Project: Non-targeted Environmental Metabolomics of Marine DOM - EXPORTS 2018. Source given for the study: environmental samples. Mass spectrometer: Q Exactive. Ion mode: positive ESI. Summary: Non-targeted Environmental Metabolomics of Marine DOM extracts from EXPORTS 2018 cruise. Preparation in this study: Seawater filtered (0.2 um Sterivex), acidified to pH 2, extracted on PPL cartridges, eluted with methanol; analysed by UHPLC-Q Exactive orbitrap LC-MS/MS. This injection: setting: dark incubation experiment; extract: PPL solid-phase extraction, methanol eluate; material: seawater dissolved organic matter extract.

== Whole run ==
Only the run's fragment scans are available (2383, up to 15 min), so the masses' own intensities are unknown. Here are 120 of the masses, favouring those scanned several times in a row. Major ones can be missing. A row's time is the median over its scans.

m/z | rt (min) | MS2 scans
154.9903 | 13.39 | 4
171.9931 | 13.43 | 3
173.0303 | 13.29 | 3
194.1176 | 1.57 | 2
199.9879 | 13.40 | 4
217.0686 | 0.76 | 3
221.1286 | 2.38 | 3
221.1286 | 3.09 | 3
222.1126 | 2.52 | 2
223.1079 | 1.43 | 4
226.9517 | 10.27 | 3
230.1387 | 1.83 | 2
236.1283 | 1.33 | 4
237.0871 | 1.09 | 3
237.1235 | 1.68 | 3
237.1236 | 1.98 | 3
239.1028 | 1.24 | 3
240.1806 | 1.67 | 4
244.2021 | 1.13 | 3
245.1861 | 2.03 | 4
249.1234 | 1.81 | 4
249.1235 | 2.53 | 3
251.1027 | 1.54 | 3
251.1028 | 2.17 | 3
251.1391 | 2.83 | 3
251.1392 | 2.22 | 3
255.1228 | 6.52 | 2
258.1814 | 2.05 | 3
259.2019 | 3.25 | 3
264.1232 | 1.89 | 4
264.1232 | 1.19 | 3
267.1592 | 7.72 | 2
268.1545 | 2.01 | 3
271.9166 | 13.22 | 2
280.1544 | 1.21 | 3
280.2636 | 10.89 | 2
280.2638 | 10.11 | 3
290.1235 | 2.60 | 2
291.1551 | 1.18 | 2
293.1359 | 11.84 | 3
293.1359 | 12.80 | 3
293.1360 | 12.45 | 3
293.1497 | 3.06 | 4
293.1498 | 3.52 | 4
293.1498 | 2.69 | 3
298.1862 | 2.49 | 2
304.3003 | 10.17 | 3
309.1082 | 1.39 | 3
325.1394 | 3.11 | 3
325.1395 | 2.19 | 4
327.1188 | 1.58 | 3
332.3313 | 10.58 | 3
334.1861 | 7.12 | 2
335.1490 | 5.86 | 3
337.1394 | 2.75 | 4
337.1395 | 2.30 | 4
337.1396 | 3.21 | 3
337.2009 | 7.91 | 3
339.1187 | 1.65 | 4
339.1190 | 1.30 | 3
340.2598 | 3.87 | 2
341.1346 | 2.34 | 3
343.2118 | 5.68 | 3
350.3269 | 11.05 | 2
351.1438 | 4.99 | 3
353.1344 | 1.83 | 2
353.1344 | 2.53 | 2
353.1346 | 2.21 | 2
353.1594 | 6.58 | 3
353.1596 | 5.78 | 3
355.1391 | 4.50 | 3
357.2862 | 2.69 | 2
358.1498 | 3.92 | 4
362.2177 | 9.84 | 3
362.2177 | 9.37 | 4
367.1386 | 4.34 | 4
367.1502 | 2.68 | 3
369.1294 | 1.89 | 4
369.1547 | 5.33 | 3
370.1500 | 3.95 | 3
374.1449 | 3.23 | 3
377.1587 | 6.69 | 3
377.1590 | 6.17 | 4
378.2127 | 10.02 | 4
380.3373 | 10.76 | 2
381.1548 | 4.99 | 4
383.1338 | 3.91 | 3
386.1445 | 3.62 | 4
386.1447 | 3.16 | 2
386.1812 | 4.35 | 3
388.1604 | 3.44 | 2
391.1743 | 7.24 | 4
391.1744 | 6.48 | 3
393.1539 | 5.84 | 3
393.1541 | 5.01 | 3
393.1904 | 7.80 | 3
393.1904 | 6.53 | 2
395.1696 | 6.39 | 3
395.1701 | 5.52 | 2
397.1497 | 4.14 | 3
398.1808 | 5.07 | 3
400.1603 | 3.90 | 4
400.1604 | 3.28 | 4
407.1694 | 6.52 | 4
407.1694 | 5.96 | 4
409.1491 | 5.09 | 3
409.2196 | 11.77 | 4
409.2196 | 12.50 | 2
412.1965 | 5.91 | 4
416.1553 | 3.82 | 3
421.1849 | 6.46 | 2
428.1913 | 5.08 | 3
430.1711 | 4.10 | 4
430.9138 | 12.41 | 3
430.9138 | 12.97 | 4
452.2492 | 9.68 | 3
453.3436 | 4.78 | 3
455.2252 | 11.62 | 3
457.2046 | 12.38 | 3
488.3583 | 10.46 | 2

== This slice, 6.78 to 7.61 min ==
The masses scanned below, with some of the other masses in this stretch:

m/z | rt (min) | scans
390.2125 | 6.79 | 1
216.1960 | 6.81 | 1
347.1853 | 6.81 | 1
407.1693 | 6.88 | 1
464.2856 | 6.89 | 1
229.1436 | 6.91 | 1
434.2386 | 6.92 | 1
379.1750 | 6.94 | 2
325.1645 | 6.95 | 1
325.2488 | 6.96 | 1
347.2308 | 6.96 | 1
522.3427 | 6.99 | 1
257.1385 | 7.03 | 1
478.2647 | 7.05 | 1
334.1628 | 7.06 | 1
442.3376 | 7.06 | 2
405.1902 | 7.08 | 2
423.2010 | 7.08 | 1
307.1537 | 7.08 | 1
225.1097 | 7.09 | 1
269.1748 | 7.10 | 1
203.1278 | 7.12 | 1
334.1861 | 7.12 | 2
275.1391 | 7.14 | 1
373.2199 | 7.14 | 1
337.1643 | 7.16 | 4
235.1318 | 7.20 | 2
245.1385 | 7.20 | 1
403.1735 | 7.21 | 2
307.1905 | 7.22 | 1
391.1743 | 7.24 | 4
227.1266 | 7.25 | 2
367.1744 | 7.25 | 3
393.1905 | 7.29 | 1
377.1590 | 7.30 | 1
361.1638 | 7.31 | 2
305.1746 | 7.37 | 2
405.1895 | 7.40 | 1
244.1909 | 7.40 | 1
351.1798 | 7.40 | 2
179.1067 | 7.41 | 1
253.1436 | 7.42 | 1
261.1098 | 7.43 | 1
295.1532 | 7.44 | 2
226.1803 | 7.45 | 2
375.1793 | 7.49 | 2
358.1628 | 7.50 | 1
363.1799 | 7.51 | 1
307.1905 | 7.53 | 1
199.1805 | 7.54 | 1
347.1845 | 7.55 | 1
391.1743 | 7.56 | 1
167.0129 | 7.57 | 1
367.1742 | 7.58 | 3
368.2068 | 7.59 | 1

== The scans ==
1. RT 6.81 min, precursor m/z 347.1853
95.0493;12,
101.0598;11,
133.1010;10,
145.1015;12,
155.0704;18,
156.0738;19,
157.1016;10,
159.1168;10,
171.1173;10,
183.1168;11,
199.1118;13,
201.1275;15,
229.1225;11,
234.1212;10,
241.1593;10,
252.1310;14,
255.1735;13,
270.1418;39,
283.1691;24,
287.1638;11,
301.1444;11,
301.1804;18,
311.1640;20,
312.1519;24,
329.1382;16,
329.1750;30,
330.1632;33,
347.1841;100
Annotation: Likely formula C20H26O5 ([M+H]+, ion C20H27O5+). Estimated probability 0.76.
Peaks:
  m/z 95.0493 C6H7O+
  m/z 101.0598 C5H9O2+
  m/z 133.1010 C10H13+
  m/z 145.1015 C11H13+
  m/z 155.0704 C8H11O3+
  m/z 157.1016 C12H13+
  m/z 159.1168 C12H15+
  m/z 171.1173 C13H15+
  m/z 183.1168 C14H15+
  m/z 199.1118 C14H15O+
  m/z 201.1275 C14H17O+
  m/z 229.1225 C15H17O2+
  m/z 241.1593 C17H21O+
  m/z 283.1691 C19H23O2+
  m/z 287.1638 C18H23O3+
  m/z 301.1444 C18H21O4+
  m/z 301.1804 C19H25O3+
  m/z 311.1640 C20H23O3+
  m/z 329.1750 C20H25O4+
  m/z 347.1841 C20H27O5+ precursor

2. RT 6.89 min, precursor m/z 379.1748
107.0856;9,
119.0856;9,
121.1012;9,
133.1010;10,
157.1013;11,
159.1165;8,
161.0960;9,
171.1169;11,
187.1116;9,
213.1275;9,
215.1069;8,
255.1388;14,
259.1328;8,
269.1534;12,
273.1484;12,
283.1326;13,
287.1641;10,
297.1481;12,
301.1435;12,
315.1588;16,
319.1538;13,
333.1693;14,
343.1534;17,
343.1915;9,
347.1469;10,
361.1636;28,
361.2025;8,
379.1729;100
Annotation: Losses from the precursor: H2O to 361.1636, 2 H2O to 343.1534, CH2O2 to 333.1693, CH2O2 + H2O to 315.1588. Low-mass fragments fit 171.1169 C13H15+, 159.1165 C12H15+, 157.1013 C12H13+, 133.1010 C10H13+, 121.1012 C9H13+, 119.0856 C9H11+, 107.0856 C8H11+. Formula: undetermined. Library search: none.

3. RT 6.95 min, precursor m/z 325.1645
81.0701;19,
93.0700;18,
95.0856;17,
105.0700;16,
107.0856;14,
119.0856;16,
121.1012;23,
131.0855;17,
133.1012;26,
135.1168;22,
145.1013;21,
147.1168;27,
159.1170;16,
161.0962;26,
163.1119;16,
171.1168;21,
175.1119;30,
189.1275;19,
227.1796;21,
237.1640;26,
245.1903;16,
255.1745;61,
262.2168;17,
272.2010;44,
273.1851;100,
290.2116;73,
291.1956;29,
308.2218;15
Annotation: Losses from the precursor: C6H10O5 to 163.1119, C6H12O6 to 145.1013. Low-mass fragments fit 171.1168 C13H15+, 163.1119 C11H15O+, 159.1170 C12H15+, 147.1168 C11H15+, 145.1013 C11H13+, 135.1168 C10H15+, 133.1012 C10H13+, 131.0855 C10H11+, 121.1012 C9H13+, 119.0856 C9H11+, 107.0856 C8H11+, 105.0700 C8H9+, 95.0856 C7H11+, 93.0700 C7H9+, 81.0701 C6H9+. Formula: undetermined. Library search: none.

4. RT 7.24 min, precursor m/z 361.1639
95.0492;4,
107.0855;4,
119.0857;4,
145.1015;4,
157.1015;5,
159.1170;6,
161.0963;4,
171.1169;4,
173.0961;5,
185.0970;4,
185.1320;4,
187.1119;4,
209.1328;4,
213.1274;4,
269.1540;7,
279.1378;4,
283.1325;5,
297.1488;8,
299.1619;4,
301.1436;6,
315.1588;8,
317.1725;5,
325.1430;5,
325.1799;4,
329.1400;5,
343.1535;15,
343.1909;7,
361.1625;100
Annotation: Losses from the precursor: H2O to 343.1535, CH2O2 to 315.1588, C2H4O2 to 301.1436, CH2O2 + H2O to 297.1488. Ranked ion formulas (unconfirmed): C20H25O6+, score 0.89. The first would be C20H24O6 as [M+H]+. Under C20H25O6+: assigned ions: 343.1535 C20H23O5+, 325.1430 C20H21O4+, 315.1588 C19H23O4+, 301.1436 C18H21O4+, 297.1488 C19H21O3+, 283.1325 C18H19O3+, 279.1378 C19H19O2+, 269.1540 C18H21O2+, 213.1274 C15H17O+, 209.1328 C16H17+, 187.1119 C13H15O+, 185.1320 C14H17+, 185.0970 C13H13O+, 173.0961 C12H13O+, 171.1169 C13H15+, 161.0963 C11H13O+, 159.1170 C12H15+, 157.1015 C12H13+, 145.1015 C11H13+, 119.0857 C9H11+, 107.0855 C8H11+, 95.0492 C6H7O+. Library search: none. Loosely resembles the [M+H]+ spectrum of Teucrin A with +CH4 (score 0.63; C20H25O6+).

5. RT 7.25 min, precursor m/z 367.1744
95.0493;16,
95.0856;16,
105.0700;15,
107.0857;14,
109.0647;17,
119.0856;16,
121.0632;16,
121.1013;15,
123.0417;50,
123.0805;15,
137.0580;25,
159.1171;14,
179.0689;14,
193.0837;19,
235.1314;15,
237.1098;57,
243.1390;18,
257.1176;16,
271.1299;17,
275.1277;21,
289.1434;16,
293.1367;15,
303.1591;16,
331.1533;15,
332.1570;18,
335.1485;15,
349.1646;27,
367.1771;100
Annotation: Best ion formula, uncertain: C19H27O7+. A better scan would help confirm this. Estimated probability 0.83.
Peaks:
  m/z 95.0493 C6H7O+
  m/z 95.0856 C7H11+
  m/z 105.0700 C8H9+
  m/z 107.0857 C8H11+
  m/z 109.0647 C7H9O+
  m/z 119.0856 C9H11+
  m/z 121.1013 C9H13+
  m/z 159.1171 C12H15+
  m/z 243.1390 C16H19O2+
  m/z 257.1176 C16H17O3+
  m/z 275.1277 C16H19O4+
  m/z 289.1434 C17H21O4+
  m/z 303.1591 C18H23O4+
  m/z 331.1533 C19H23O5+
  m/z 335.1485 C18H23O6+
  m/z 349.1646 C19H25O6+
  m/z 367.1771 C19H27O7+ precursor

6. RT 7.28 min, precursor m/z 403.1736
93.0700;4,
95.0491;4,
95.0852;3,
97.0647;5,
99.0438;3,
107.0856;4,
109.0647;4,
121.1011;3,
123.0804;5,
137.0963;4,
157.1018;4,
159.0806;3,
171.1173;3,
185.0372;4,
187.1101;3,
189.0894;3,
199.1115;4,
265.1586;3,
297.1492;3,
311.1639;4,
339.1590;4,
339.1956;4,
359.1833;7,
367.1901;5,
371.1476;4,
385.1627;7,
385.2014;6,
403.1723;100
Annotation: Best ion formula, uncertain: C20H28NaO7+. A better scan would help confirm this. Estimated probability 0.72.
Peaks:
  m/z 93.0700 C7H9+
  m/z 95.0491 C6H7O+
  m/z 95.0852 C7H11+
  m/z 97.0647 C6H9O+
  m/z 99.0438 C5H7O2+
  m/z 107.0856 C8H11+
  m/z 109.0647 C7H9O+
  m/z 121.1011 C9H13+
  m/z 137.0963 C9H13O+
  m/z 157.1018 C12H13+
  m/z 159.0806 C11H11O+
  m/z 171.1173 C13H15+
  m/z 187.1101 C11H16NaO+
  m/z 189.0894 C10H14NaO2+
  m/z 199.1115 C14H15O+
  m/z 265.1586 C19H21O+
  m/z 297.1492 C19H21O3+
  m/z 311.1639 C20H23O3+
  m/z 359.1833 C19H28NaO5+
  m/z 371.1476 C19H24NaO6+
  m/z 385.1627 C20H26NaO6+
  m/z 403.1723 C20H28NaO7+ precursor

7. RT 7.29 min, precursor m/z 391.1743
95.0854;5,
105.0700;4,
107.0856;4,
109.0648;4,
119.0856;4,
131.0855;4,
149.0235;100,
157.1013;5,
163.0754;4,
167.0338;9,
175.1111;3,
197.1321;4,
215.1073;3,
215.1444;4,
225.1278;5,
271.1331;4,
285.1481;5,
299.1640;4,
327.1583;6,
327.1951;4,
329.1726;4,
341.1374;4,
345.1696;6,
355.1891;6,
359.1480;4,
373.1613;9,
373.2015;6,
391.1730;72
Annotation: Ranked ion formulas (unconfirmed): C21H27O7+, score 0.78; C16H28ClN4O5+, score 0.09. The first would be C21H26O7 as [M+H]+. Under C21H27O7+: fragment formulas: 345.1696 C20H25O5+, 327.1583 C20H23O4+, 285.1481 C18H21O3+, 225.1278 C16H17O+, 167.0338 C8H7O4+, 157.1013 C12H13+, 149.0235 C8H5O3+, 119.0856 C9H11+, 95.0854 C7H11+. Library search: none.

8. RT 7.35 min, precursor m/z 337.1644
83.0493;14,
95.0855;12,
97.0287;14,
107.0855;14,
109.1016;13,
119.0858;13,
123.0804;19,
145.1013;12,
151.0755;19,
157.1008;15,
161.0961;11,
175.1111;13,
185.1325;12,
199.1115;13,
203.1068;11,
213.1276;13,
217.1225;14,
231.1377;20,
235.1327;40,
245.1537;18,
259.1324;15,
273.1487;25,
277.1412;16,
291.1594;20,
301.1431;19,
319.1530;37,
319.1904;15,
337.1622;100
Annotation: Losses from the precursor: H2O to 319.1530, 2 H2O to 301.1431, CH2O2 to 291.1594, CH2O2 + H2O to 273.1487. Low-mass fragments fit 157.1008 C12H13+, 151.0755 C9H11O2+, 145.1013 C11H13+, 119.0858 C9H11+, 109.1016 C8H13+, 107.0855 C8H11+, 97.0287 C5H5O2+, 95.0855 C7H11+, 83.0493 C5H7O+. Formula: undetermined. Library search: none.

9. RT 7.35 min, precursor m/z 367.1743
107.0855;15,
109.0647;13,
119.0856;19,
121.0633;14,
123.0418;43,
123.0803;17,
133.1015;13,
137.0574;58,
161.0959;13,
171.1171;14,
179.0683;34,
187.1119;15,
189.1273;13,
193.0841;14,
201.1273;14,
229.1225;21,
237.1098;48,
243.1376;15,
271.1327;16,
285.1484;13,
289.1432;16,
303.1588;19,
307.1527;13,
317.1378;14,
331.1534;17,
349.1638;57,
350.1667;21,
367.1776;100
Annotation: Likely formula C19H26O7 ([M+H]+, ion C19H27O7+). A better scan would help confirm this. Estimated probability 0.79.
Peaks:
  m/z 107.0855 C8H11+
  m/z 109.0647 C7H9O+
  m/z 119.0856 C9H11+
  m/z 133.1015 C10H13+
  m/z 161.0959 C11H13O+
  m/z 171.1171 C13H15+
  m/z 187.1119 C13H15O+
  m/z 189.1273 C13H17O+
  m/z 201.1273 C14H17O+
  m/z 229.1225 C15H17O2+
  m/z 243.1376 C16H19O2+
  m/z 271.1327 C17H19O3+
  m/z 285.1484 C18H21O3+
  m/z 289.1432 C17H21O4+
  m/z 303.1588 C18H23O4+
  m/z 317.1378 C18H21O5+
  m/z 331.1534 C19H23O5+
  m/z 349.1638 C19H25O6+
  m/z 367.1776 C19H27O7+ precursor

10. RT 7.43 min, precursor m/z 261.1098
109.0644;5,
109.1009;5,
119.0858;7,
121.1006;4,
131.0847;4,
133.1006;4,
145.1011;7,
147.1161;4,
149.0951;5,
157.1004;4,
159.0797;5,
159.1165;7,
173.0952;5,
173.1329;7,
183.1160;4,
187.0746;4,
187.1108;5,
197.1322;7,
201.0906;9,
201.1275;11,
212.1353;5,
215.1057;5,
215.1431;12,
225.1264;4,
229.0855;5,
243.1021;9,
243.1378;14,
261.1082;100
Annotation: Low-mass fragments fit 159.1165 C12H15+, 145.1011 C11H13+, 119.0858 C9H11+, 109.1009 C8H13+, 109.0644 C7H9O+. Formula: undetermined. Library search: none.

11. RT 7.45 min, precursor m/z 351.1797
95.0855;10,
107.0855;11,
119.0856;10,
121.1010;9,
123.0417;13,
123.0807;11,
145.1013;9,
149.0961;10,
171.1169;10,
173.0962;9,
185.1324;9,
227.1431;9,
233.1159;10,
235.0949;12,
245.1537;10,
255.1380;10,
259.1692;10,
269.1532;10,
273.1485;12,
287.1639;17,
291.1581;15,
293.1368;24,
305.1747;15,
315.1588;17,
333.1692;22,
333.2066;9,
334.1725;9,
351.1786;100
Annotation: Likely formula C19H26O6 ([M+H]+, ion C19H27O6+). Estimated probability 0.83.
Peaks:
  m/z 95.0855 C7H11+
  m/z 107.0855 C8H11+
  m/z 119.0856 C9H11+
  m/z 121.1010 C9H13+
  m/z 145.1013 C11H13+
  m/z 149.0961 C10H13O+
  m/z 171.1169 C13H15+
  m/z 173.0962 C12H13O+
  m/z 185.1324 C14H17+
  m/z 227.1431 C16H19O+
  m/z 245.1537 C16H21O2+
  m/z 255.1380 C17H19O2+
  m/z 259.1692 C17H23O2+
  m/z 269.1532 C18H21O2+
  m/z 273.1485 C17H21O3+
  m/z 287.1639 C18H23O3+
  m/z 305.1747 C18H25O4+
  m/z 315.1588 C19H23O4+
  m/z 333.1692 C19H25O5+
  m/z 351.1786 C19H27O6+ precursor

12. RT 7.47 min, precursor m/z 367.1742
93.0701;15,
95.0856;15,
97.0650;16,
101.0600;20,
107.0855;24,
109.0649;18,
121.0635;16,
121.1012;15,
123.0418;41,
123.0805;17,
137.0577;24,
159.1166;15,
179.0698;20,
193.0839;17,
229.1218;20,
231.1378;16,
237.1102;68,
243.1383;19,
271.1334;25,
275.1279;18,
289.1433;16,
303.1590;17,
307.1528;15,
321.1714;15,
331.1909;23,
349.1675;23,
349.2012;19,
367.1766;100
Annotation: Likely formula C19H26O7 ([M+H]+, ion C19H27O7+). A better scan would help confirm this. Estimated probability 0.85.
Peaks:
  m/z 93.0701 C7H9+
  m/z 95.0856 C7H11+
  m/z 97.0650 C6H9O+
  m/z 101.0600 C5H9O2+
  m/z 107.0855 C8H11+
  m/z 109.0649 C7H9O+
  m/z 121.1012 C9H13+
  m/z 159.1166 C12H15+
  m/z 179.0698 C10H11O3+
  m/z 229.1218 C15H17O2+
  m/z 231.1378 C15H19O2+
  m/z 243.1383 C16H19O2+
  m/z 271.1334 C17H19O3+
  m/z 275.1279 C16H19O4+
  m/z 289.1433 C17H21O4+
  m/z 303.1590 C18H23O4+
  m/z 367.1766 C19H27O7+ precursor

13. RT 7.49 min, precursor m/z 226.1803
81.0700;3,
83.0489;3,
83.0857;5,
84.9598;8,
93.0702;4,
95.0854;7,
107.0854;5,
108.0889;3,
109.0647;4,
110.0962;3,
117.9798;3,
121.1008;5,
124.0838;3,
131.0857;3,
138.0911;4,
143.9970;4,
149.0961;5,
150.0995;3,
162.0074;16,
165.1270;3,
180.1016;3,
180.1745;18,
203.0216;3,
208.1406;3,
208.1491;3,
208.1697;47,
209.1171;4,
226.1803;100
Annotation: Likely formula C13H23NO2 ([M+H]+, ion C13H24NO2+). Estimated probability 0.79.
Peaks:
  m/z 81.0700 C6H9+
  m/z 83.0489 C5H7O+
  m/z 83.0857 C6H11+
  m/z 93.0702 C7H9+
  m/z 95.0854 C7H11+
  m/z 107.0854 C8H11+
  m/z 109.0647 C7H9O+
  m/z 110.0962 C7H12N+
  m/z 121.1008 C9H13+
  m/z 131.0857 C10H11+
  m/z 138.0911 C8H12NO+
  m/z 149.0961 C10H13O+
  m/z 165.1270 C11H17O+
  m/z 180.1745 C12H22N+
  m/z 208.1697 C13H22NO+
  m/z 226.1803 C13H24NO2+ precursor

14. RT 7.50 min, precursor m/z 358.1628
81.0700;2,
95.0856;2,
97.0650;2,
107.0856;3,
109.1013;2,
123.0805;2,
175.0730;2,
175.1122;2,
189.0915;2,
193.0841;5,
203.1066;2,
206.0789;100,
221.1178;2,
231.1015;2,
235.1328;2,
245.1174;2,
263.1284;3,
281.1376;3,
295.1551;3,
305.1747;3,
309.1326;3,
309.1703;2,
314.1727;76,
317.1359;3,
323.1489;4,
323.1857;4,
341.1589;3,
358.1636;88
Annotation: Likely formula C18H25NO5 ([M+Na]+, ion C18H25NNaO5+). Estimated probability 0.87.
Peaks:
  m/z 193.0841 C9H14NaO3+
  m/z 206.0789 C9H13NNaO3+
  m/z 314.1727 C17H25NNaO3+
  m/z 358.1636 C18H25NNaO5+ precursor

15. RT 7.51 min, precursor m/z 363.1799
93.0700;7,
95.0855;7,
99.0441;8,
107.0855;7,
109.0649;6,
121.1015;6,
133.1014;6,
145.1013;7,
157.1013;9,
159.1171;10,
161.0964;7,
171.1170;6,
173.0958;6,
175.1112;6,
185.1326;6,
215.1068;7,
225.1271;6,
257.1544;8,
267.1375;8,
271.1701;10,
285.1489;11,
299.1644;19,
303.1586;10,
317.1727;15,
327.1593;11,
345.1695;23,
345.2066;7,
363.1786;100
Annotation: Likely formula C20H26O6 ([M+H]+, ion C20H27O6+). Estimated probability 0.83.
Peaks:
  m/z 93.0700 C7H9+
  m/z 95.0855 C7H11+
  m/z 99.0441 C5H7O2+
  m/z 107.0855 C8H11+
  m/z 109.0649 C7H9O+
  m/z 121.1015 C9H13+
  m/z 133.1014 C10H13+
  m/z 145.1013 C11H13+
  m/z 157.1013 C12H13+
  m/z 159.1171 C12H15+
  m/z 161.0964 C11H13O+
  m/z 171.1170 C13H15+
  m/z 173.0958 C12H13O+
  m/z 175.1112 C12H15O+
  m/z 185.1326 C14H17+
  m/z 215.1068 C14H15O2+
  m/z 225.1271 C16H17O+
  m/z 257.1544 C17H21O2+
  m/z 267.1375 C18H19O2+
  m/z 271.1701 C18H23O2+
  m/z 285.1489 C18H21O3+
  m/z 299.1644 C19H23O3+
  m/z 303.1586 C18H23O4+
  m/z 327.1593 C20H23O4+
  m/z 345.1695 C20H25O5+
  m/z 363.1786 C20H27O6+ precursor

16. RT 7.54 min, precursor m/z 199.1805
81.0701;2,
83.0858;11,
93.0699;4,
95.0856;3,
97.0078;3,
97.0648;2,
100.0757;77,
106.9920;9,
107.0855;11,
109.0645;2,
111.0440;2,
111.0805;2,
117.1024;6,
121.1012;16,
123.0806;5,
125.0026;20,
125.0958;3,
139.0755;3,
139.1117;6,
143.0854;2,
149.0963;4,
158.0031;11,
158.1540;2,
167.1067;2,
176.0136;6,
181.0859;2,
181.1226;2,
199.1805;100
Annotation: Likely formula C11H22N2O ([M+H]+, ion C11H23N2O+). Estimated probability 0.73.
Peaks:
  m/z 83.0858 C6H11+
  m/z 93.0699 C7H9+
  m/z 100.0757 C5H10NO+
  m/z 107.0855 C8H11+
  m/z 117.1024 C5H13N2O+
  m/z 121.1012 C9H13+
  m/z 125.0958 C8H13O+
  m/z 139.1117 C9H15O+
  m/z 199.1805 C11H23N2O+ precursor

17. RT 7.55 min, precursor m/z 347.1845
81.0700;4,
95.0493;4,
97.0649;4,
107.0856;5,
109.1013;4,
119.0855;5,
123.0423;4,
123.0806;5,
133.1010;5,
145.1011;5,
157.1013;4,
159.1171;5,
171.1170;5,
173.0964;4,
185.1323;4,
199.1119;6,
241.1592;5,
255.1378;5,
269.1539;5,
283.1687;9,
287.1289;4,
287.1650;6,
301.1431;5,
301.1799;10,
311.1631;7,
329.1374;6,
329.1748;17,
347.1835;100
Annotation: Best ion formula, uncertain: C20H27O5+. Estimated probability 0.81.
Peaks:
  m/z 81.0700 C6H9+
  m/z 95.0493 C6H7O+
  m/z 97.0649 C6H9O+
  m/z 107.0856 C8H11+
  m/z 109.1013 C8H13+
  m/z 119.0855 C9H11+
  m/z 133.1010 C10H13+
  m/z 145.1011 C11H13+
  m/z 157.1013 C12H13+
  m/z 159.1171 C12H15+
  m/z 171.1170 C13H15+
  m/z 173.0964 C12H13O+
  m/z 185.1323 C14H17+
  m/z 199.1119 C14H15O+
  m/z 241.1592 C17H21O+
  m/z 255.1378 C17H19O2+
  m/z 269.1539 C18H21O2+
  m/z 283.1687 C19H23O2+
  m/z 287.1289 C17H19O4+
  m/z 287.1650 C18H23O3+
  m/z 301.1431 C18H21O4+
  m/z 301.1799 C19H25O3+
  m/z 329.1748 C20H25O4+
  m/z 347.1835 C20H27O5+ precursor

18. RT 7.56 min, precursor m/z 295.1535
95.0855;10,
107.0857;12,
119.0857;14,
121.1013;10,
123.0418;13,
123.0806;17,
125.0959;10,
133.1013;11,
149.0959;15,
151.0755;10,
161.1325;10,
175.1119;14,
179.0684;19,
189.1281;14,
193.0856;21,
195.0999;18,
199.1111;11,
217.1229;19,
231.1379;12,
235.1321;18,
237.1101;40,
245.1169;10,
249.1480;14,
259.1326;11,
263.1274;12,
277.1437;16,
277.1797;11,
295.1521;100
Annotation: Losses from the precursor: H2O to 277.1437, CH2O2 to 249.1480, C2H4O2 to 235.1321, C6H10O4 to 149.0959. Low-mass fragments fit 161.1325 C12H17+, 151.0755 C9H11O2+, 149.0959 C10H13O+, 133.1013 C10H13+, 125.0959 C8H13O+, 121.1013 C9H13+, 119.0857 C9H11+, 107.0857 C8H11+, 95.0855 C7H11+. Formula: undetermined. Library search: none.

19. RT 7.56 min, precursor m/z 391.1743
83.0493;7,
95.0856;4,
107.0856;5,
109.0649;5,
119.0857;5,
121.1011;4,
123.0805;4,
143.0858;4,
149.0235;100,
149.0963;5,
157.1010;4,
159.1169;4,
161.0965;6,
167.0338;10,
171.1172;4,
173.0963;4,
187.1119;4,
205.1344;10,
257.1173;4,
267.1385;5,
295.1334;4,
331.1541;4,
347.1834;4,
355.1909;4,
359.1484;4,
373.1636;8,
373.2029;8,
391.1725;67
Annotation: Ranked ion formulas (unconfirmed): C21H27O7+, score 0.81; C20H24N4NaO3+, score 0.10. The first would be C21H26O7 as [M+H]+. Under C21H27O7+: assigned product ions: 373.1636 C21H25O6+, 295.1334 C19H19O3+, 267.1385 C18H19O2+, 257.1173 C16H17O3+, 171.1172 C13H15+, 167.0338 C8H7O4+, 161.0965 C11H13O+, 149.0963 C10H13O+, 149.0235 C8H5O3+, 143.0858 C11H11+, 121.1011 C9H13+, 119.0857 C9H11+, 109.0649 C7H9O+, 107.0856 C8H11+, 95.0856 C7H11+, 83.0493 C5H7O+. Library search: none.

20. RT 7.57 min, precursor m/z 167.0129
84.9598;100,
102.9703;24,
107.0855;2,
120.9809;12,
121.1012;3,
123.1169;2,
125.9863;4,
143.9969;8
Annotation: Reads as inorganic or metal-containing ion. Estimated probability 0.80.

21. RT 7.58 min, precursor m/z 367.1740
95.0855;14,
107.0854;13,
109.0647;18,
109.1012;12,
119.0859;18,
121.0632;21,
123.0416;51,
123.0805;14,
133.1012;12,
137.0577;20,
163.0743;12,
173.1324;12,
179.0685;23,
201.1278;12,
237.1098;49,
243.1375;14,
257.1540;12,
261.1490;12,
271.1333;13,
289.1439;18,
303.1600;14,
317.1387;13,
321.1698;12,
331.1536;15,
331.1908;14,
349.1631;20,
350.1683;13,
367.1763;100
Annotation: Best ion formula, uncertain: C18H24N4NaO3+. Estimated probability 0.57.
Peaks:
  m/z 95.0855 C7H11+
  m/z 107.0854 C8H11+
  m/z 109.0647 C7H9O+
  m/z 109.1012 C8H13+
  m/z 119.0859 C9H11+
  m/z 121.0632 C6H10NaO+
  m/z 123.0416 C5H8NaO2+
  m/z 133.1012 C10H13+
  m/z 137.0577 C6H10NaO2+
  m/z 163.0743 C8H9N3O+•
  m/z 173.1324 C13H17+
  m/z 179.0685 C8H12NaO3+
  m/z 201.1278 C14H17O+
  m/z 243.1375 C16H19O2+
  m/z 261.1490 C16H21O3+
  m/z 321.1698 C17H22N4NaO+
  m/z 349.1631 C18H22N4NaO2+
  m/z 367.1763 C18H24N4NaO3+ precursor

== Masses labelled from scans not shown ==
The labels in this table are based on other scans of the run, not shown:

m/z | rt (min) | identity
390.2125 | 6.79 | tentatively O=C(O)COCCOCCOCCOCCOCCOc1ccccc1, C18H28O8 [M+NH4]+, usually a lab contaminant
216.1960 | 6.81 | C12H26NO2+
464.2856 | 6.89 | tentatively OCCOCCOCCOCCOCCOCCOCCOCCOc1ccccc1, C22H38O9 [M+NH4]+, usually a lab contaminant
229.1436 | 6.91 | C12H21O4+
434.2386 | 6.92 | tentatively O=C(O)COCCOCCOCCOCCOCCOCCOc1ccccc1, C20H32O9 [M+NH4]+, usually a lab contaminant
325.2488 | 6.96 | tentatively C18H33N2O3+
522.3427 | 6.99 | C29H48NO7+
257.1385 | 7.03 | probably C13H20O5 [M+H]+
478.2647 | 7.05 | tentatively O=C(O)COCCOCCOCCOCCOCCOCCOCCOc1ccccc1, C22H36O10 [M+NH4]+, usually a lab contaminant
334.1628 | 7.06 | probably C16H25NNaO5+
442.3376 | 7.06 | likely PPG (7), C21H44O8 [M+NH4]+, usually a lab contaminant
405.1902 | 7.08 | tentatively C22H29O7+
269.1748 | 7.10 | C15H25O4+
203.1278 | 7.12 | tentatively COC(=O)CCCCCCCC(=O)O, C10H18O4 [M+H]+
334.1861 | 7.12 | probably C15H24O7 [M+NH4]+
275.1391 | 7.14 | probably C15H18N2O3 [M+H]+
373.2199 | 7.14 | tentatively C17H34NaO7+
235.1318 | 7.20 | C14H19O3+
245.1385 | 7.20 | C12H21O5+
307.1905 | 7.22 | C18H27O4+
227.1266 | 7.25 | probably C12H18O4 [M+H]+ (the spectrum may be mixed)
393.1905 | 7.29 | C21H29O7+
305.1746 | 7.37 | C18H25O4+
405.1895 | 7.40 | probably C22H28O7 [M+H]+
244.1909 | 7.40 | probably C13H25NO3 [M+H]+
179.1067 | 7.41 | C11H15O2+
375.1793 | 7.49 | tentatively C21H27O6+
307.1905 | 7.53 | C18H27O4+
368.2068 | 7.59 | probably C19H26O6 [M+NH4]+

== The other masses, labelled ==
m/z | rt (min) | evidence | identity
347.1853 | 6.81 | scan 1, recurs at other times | probably C20H26O5 [M+H]+ (perhaps background, or a peak's tail)
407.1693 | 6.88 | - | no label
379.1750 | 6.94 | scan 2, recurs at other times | no label (perhaps background, or a peak's tail)
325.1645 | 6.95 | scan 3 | no label
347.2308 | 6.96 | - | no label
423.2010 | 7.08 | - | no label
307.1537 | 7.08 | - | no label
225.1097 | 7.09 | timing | probably [M+Na]+ of the molecule that gives 203.1278 (tentatively COC(=O)CCCCCCCC(=O)O)
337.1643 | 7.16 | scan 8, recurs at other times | no label (perhaps background, or a peak's tail)
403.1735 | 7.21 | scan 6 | tentatively C20H28NaO7+
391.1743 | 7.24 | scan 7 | no label
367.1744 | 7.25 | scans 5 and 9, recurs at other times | probably C19H26O7 [M+H]+ (perhaps background, or a peak's tail)
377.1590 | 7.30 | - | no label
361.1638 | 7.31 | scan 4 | no label
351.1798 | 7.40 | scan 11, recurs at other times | probably C19H26O6 [M+H]+ (perhaps background, or a peak's tail)
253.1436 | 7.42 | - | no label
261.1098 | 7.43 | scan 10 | no label
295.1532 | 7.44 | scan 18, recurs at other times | no label (perhaps background, or a peak's tail)
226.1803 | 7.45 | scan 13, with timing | probably [M+H-H2O]+ of the molecule that gives 244.1909 (C13H25NO3)
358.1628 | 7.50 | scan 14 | probably C18H25NO5 [M+Na]+
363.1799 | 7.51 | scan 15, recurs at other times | probably C20H26O6 [M+H]+ (perhaps background, or a peak's tail)
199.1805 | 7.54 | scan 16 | probably C11H22N2O [M+H]+
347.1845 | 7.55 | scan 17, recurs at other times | tentatively C20H27O5+ (perhaps background, or a peak's tail)
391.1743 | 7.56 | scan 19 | no label
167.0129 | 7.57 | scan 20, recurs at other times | probably an inorganic or metal-containing ion (perhaps background, or a peak's tail)
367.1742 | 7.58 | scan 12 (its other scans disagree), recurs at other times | probably C19H26O7 [M+H]+ (perhaps background, or a peak's tail)

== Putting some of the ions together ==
- At 7.12 min, 2 masses probably come from one molecule, tentatively COC(=O)CCCCCCCC(=O)O (C10H18O4): 203.1278 [M+H]+ and 225.1097 [M+Na]+.
- At 7.40 min, 2 masses probably come from one molecule, C13H25NO3: 244.1909 [M+H]+ and 226.1803 [M+H-H2O]+.